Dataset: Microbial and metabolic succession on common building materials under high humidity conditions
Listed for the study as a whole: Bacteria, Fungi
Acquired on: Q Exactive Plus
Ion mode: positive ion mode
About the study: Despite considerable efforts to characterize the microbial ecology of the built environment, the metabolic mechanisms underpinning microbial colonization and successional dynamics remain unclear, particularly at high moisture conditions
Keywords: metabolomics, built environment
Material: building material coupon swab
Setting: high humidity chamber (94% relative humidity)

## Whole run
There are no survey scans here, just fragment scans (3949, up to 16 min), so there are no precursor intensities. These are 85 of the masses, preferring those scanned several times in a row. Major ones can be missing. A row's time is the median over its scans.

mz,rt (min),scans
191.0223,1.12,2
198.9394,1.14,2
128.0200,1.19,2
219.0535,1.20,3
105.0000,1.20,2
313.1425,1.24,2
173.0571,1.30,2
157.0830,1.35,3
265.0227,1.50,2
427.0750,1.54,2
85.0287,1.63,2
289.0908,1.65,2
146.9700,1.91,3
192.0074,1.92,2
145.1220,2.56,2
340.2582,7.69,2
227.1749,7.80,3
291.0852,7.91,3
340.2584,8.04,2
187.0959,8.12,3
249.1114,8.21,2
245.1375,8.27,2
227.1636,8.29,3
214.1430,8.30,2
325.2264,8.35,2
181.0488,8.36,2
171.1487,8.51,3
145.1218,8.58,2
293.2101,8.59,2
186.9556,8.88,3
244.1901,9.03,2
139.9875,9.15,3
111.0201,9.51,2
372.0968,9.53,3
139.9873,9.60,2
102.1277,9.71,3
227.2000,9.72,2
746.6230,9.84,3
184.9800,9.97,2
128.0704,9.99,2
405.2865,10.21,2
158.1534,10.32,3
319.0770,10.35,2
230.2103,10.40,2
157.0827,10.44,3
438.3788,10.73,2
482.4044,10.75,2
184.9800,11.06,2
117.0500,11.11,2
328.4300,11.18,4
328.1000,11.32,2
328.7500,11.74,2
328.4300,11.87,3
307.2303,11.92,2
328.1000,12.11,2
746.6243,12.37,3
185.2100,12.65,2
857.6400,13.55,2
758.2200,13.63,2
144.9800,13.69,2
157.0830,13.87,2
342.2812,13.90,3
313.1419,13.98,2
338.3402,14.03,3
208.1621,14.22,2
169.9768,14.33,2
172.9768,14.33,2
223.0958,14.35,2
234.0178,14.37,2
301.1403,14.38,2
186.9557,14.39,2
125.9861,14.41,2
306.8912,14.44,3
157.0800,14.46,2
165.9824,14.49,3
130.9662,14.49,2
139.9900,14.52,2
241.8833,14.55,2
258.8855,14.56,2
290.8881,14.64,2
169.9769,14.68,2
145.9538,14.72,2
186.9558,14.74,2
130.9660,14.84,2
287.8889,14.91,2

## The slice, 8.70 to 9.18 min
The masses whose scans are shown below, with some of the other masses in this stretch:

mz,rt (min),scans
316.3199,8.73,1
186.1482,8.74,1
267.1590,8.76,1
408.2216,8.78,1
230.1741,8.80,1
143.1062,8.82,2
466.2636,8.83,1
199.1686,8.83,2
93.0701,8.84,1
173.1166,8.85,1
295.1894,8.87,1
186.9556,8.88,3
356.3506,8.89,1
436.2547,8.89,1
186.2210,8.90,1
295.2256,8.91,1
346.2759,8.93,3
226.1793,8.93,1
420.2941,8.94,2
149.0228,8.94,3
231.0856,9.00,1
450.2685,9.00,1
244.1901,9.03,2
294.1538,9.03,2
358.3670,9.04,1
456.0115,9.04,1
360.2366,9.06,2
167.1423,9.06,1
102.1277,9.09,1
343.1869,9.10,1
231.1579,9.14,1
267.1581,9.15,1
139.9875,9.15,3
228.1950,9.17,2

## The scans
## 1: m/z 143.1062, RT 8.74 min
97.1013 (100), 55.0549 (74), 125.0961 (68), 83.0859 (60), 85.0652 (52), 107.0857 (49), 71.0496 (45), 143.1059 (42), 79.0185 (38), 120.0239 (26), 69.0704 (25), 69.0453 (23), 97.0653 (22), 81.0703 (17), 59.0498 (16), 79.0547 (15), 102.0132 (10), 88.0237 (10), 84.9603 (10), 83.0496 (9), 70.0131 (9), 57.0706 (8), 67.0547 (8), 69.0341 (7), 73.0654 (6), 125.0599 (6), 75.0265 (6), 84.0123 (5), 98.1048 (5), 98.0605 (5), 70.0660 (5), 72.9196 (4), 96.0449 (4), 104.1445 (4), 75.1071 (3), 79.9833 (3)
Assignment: Likely formula C8H14O2 ([M+H]+, ion C8H15O2+).
Peak assignments: 143.1059 precursor; 125.0961 C8H13O+ (loss of H2O); 107.0857 C8H11+ (loss of 2 H2O); 97.1013 C7H13+ (loss of CH2O2); 97.0653 C6H9O+ (loss of C2H6O); 85.0652 C5H9O+ (loss of C3H6O); 83.0859 C6H11+ (loss of C2H4O2); 83.0496 C5H7O+ (loss of C3H8O); 81.0703 C6H9+ (loss of C2H6O2); 79.0547 C6H7+; 73.0654 C4H9O+ (loss of C4H6O); 71.0496 C4H7O+ (loss of C4H8O); 69.0704 C5H9+ (loss of C3H6O2); 69.0341 C4H5O+ (loss of C4H10O); 67.0547 C5H7+ (loss of C3H8O2); 59.0498 C3H7O+ (loss of C5H8O); 57.0706 C4H9+ (loss of C4H6O2); 55.0549 C4H7+ (loss of C4H8O2)
Possible structures for C8H14O2 [M+H]+ (probability): CCCC1CCCC(=O)O1 (14%); Cyclohexyl acetate, CC(=O)OC1CCCCC1 (7%); hex-2-enyl acetate, CCCC=CCOC(C)=O (3%); something else (76%)

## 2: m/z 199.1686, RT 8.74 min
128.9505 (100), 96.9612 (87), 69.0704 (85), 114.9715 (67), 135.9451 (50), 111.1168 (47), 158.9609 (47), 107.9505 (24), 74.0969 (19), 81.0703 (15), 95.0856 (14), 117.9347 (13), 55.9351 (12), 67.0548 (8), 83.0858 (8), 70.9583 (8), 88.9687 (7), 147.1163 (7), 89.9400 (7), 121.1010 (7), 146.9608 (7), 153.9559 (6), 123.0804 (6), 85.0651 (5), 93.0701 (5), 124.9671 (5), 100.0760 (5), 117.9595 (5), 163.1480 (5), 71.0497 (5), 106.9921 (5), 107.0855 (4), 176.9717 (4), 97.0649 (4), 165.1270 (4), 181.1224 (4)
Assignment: Likely formula C12H22O2 ([M+H]+, ion C12H23O2+). Much of the strong signal is not assigned to this ion.

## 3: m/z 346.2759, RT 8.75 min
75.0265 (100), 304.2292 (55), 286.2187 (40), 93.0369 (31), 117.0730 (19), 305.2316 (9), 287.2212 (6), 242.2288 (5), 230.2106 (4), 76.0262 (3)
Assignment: Precursor loses C3H6 to 304.2292. Tentative formulas, best first: C19H40NO2S+ 0.17. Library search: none.

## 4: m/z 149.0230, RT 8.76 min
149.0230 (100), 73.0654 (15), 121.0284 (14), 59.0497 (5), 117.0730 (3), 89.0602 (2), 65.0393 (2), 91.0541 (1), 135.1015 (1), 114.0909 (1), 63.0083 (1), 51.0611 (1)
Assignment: Ion formula C8H5O3+; adduct and structure open. May be an in-source fragment.

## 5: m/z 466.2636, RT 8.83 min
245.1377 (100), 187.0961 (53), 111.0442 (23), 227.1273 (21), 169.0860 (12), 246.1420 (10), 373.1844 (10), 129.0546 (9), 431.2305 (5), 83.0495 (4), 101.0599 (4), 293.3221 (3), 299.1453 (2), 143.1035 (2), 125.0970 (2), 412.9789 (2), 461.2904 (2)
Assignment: Likely formula C21H36O10 ([M+NH4]+, ion C21H40NO10+).
Peak assignments: 431.2305 C21H35O9+ (loss of H2O + NH3); 373.1844 C18H29O8+; 245.1377 C12H21O5+; 227.1273 C12H19O4+; 187.0961 C9H15O4+; 169.0860 C9H13O3+; 129.0546 C6H9O3+; 111.0442 C6H7O2+; 83.0495 C5H7O+
Possible structures for C21H36O10 [M+NH4]+ (probability): CC(O)COC(=O)CCCCC(=O)OCC(C)OC(=O)CCCCC(=O)OCC(C)O (in silico) (6%); CC(COC(=O)CCCCC(=O)O)OCC(C)OCC(C)OC(=O)CCCCC(=O)O (4%); something else (90%)

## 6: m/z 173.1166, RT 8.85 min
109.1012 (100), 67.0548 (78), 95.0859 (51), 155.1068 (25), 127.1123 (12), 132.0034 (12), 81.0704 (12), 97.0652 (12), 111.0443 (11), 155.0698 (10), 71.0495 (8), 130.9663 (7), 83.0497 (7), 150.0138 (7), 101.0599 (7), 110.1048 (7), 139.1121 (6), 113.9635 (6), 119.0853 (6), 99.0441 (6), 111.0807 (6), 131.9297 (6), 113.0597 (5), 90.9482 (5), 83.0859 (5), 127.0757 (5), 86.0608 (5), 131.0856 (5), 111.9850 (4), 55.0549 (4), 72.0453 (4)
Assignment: Ion formula C9H17O3+; adduct and structure open.
Peak assignments: 155.1068 C9H15O2+ (loss of H2O); 127.1123 C8H15O+ (loss of CH2O2); 127.0757 C7H11O2+ (loss of C2H6O); 119.0853 C9H11+ (loss of 3 H2O); 113.0597 C6H9O2+ (loss of C3H8O); 111.0807 C7H11O+ (loss of C2H6O2); 111.0443 C6H7O2+; 109.1012 C8H13+ (loss of CH2O2 + H2O); 101.0599 C5H9O2+ (loss of C4H8O); 99.0441 C5H7O2+ (loss of C4H10O); 97.0652 C6H9O+ (loss of C3H8O2); 95.0859 C7H11+ (loss of C2H6O3); 83.0859 C6H11+ (loss of C3H6O3); 83.0497 C5H7O+ (loss of C4H10O2); 81.0704 C6H9+ (loss of C3H8O3); 71.0495 C4H7O+; 67.0548 C5H7+; 55.0549 C4H7+

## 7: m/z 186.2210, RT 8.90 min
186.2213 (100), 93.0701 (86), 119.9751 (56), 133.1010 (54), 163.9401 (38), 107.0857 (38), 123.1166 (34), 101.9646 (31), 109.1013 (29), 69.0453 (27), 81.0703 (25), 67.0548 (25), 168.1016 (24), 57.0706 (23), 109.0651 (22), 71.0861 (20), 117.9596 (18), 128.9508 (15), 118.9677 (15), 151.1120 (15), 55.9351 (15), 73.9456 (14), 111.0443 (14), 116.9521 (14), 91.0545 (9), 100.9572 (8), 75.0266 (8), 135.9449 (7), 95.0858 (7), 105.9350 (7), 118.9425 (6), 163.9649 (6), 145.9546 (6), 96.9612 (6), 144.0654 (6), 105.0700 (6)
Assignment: Best ion formula, uncertain: C12H28N+. Much of the strong signal is not assigned to this ion.

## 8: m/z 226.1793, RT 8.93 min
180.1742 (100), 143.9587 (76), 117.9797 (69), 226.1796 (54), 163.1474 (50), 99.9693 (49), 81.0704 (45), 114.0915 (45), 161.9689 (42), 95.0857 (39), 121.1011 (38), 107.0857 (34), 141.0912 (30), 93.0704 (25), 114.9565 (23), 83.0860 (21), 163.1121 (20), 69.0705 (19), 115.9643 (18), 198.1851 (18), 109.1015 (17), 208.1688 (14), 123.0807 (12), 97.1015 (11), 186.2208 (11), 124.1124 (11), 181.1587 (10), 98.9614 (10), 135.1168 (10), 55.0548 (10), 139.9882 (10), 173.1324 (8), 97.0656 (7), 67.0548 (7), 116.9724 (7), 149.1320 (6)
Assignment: Ion formula C13H24NO2+; adduct and structure open.
Peak assignments: 226.1796 precursor; 208.1688 C13H22NO+ (loss of H2O); 198.1851 C12H24NO+ (loss of CO); 181.1587 C12H21O+ (loss of CH3NO); 180.1742 C12H22N+ (loss of CH2O2); 173.1324 C13H17+ (loss of 2 H2O + NH3); 163.1474 C12H19+ (loss of CH5NO2); 163.1121 C11H15O+; 149.1320 C11H17+ (loss of C2H7NO2); 141.0912 C8H13O2+ (loss of C5H11N); 135.1168 C10H15+ (loss of C3H9NO2); 124.1124 C8H14N+; 123.0807 C8H11O+; 121.1011 C9H13+; 114.0915 C6H12NO+; 109.1015 C8H13+; 107.0857 C8H11+; 97.1015 C7H13+; 97.0656 C6H9O+; 95.0857 C7H11+; 93.0704 C7H9+; 83.0860 C6H11+; 81.0704 C6H9+; 69.0705 C5H9+; 67.0548 C5H7+; 55.0548 C4H7+

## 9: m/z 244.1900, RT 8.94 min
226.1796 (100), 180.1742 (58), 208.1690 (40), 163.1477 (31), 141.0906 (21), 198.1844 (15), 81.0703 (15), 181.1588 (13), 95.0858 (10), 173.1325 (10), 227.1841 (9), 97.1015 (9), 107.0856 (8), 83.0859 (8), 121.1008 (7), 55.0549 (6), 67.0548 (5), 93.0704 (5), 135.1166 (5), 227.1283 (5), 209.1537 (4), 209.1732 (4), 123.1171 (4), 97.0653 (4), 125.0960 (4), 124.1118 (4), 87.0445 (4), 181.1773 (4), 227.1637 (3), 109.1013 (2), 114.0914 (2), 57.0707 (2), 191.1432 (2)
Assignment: Likely formula C13H25NO3 ([M+H]+, ion C13H26NO3+). Class: Fatty Acyls.
Peak assignments: 226.1796 C13H24NO2+ (loss of H2O); 209.1537 C13H21O2+ (loss of H2O + NH3); 208.1690 C13H22NO+ (loss of 2 H2O); 198.1844 C12H24NO+ (loss of CH2O2); 181.1588 C12H21O+ (loss of CH5NO2); 180.1742 C12H22N+ (loss of CH2O2 + H2O); 173.1325 C13H17+; 163.1477 C12H19+; 141.0906 C8H13O2+; 135.1166 C10H15+; 125.0960 C8H13O+; 124.1118 C8H14N+; 123.1171 C9H15+; 121.1008 C9H13+; 107.0856 C8H11+; 97.1015 C7H13+; 97.0653 C6H9O+; 95.0858 C7H11+; 93.0704 C7H9+; 83.0859 C6H11+; 81.0703 C6H9+; 67.0548 C5H7+; 55.0549 C4H7+
Possible structures for C13H25NO3 [M+H]+ (probability): 13-amino-13-oxotridecanoic acid, NC(=O)CCCCCCCCCCCC(=O)O (in silico) (21%); something else (79%)

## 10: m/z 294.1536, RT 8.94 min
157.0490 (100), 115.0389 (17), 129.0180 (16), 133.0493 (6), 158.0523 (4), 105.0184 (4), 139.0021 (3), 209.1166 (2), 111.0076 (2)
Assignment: Putatively Triethyl citrate (C12H20O7, [M+NH4]+): CCOC(=O)CC(O)(CC(=O)OCC)C(=O)OCC. Class: Organic acids and derivatives / Carboxylic acids and derivatives.
Peak assignments: 157.0490 C7H9O4+; 133.0493 C5H9O4+; 129.0180 C5H5O4+; 115.0389 C5H7O3+; 111.0076 C5H3O3+; 105.0184 C3H5O4+

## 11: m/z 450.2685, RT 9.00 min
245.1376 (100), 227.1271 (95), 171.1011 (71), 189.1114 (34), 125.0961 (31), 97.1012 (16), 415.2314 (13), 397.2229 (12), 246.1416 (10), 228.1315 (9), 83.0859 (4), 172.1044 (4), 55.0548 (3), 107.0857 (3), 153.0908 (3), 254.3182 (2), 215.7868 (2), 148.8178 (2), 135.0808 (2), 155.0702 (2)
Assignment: Best ion formula, uncertain: C21H40NO9+.
Peak assignments: 415.2314 C21H35O8+ (loss of H2O + NH3); 397.2229 C21H33O7+ (loss of 2 H2O + NH3); 245.1376 C12H21O5+; 227.1271 C12H19O4+; 189.1114 C9H17O4+; 171.1011 C9H15O3+; 125.0961 C8H13O+; 97.1012 C7H13+; 83.0859 C6H11+

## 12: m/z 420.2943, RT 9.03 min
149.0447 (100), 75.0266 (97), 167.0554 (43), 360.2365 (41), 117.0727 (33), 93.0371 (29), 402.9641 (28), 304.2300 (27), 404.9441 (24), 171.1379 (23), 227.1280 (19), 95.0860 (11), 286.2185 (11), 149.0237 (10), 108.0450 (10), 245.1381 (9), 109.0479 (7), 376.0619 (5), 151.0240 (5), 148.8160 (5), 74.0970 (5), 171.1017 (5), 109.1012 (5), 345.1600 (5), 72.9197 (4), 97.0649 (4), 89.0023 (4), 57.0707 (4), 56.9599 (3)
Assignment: Tentative formulas, best first: C22H46NO2S2+ 0.63. If right, neutral C22H45NO2S2, [M+H]+. If C22H46NO2S2+: fragments: 360.2365 C19H38NOS2+, 304.2300 C16H34NO2S+, 286.2185 C16H32NOS+, 245.1381 C13H25S2+, 171.1379 C10H19O2+, 167.0554 C6H15OS2+, 151.0240 C5H11OS2+, 149.0447 C6H13S2+, 117.0727 C6H13S+, 109.1012 C8H13+, 108.0450 C6H6NO+, 97.0649 C6H9O+, 95.0860 C7H11+, 93.0371 C3H9OS+, 75.0266 C3H7S+, 74.0970 C4H12N+. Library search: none.

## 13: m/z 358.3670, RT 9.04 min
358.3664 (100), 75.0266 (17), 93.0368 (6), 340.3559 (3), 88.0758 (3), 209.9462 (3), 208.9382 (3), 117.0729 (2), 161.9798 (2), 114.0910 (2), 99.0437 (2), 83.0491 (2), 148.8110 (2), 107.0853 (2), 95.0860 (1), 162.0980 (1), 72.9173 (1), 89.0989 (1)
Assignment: Best ion formula, uncertain: C22H48NO2+.

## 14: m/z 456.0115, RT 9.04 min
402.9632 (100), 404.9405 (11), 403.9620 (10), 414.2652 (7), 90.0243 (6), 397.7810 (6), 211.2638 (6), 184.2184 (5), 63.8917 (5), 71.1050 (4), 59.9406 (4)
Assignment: No formula scored well. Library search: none.

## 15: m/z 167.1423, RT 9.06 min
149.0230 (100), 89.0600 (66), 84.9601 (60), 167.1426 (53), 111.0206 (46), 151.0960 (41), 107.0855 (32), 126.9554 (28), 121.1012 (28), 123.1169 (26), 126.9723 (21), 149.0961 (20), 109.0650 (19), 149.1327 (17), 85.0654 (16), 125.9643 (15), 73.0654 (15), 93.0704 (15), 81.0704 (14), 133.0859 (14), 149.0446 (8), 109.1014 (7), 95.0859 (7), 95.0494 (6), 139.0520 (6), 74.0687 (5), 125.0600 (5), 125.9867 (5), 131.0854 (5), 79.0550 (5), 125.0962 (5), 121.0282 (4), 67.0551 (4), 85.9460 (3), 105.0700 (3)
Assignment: Best ion formula, uncertain: C11H19O+. This ion alone may not settle the call. Much of the strong signal is not assigned to this ion.

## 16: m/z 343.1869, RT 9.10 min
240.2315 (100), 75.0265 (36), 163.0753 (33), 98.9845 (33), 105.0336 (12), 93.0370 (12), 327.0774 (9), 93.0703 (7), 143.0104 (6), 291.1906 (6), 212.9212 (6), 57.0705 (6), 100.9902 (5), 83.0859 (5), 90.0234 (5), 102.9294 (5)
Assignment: Best ion formula, uncertain: C21H27O4+. A better scan would help confirm this. Much of the strong signal is not assigned to this ion.

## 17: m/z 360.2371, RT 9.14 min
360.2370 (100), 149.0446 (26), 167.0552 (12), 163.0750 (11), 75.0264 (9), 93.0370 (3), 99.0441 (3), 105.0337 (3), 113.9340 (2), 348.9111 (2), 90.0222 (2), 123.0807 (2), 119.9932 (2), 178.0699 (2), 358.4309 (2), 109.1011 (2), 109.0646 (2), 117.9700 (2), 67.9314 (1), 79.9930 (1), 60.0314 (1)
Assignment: Likely siloxane background ion. A better scan would help confirm this.

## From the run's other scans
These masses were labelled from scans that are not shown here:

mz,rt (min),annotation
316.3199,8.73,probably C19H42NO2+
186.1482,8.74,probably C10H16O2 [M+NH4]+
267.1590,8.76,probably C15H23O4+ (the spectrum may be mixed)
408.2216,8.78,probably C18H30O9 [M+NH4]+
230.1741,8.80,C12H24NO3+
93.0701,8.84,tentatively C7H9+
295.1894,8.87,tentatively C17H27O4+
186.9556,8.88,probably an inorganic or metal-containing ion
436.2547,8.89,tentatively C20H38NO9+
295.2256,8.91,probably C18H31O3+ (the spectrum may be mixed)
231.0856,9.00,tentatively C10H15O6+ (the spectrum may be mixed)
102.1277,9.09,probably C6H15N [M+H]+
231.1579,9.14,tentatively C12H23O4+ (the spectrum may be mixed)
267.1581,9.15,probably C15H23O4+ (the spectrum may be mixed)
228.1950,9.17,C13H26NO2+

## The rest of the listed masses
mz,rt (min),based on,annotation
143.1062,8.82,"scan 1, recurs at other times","probably C8H14O2 [M+H]+ (perhaps background, or a peak's tail)"
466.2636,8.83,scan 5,probably C21H36O10 [M+NH4]+
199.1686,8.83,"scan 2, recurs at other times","probably C12H22O2 [M+H]+ (the spectrum may be mixed) (perhaps background, or a peak's tail)"
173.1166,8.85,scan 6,C9H17O3+
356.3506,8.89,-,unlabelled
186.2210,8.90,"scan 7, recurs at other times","tentatively C12H28N+ (the spectrum may be mixed) (perhaps background, or a peak's tail)"
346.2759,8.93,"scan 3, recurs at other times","unlabelled (perhaps background, or a peak's tail)"
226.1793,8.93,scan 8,C13H24NO2+
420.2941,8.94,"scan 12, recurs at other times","unlabelled (perhaps background, or a peak's tail)"
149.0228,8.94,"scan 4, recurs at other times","probably C8H5O3+ (perhaps background, or a peak's tail)"
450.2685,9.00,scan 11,tentatively C21H40NO9+
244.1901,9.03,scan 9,probably C13H25NO3 [M+H]+
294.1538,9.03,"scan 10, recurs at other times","putatively Triethyl citrate, C12H20O7 [M+NH4]+, usually a lab contaminant (perhaps background, or a peak's tail)"
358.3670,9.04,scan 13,tentatively C22H48NO2+
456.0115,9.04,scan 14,unlabelled
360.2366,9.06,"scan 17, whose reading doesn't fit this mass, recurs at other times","unlabelled (perhaps background, or a peak's tail)"
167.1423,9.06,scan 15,tentatively C11H19O+ (the spectrum may be mixed)
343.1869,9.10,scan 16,tentatively C21H27O4+ (the spectrum may be mixed)
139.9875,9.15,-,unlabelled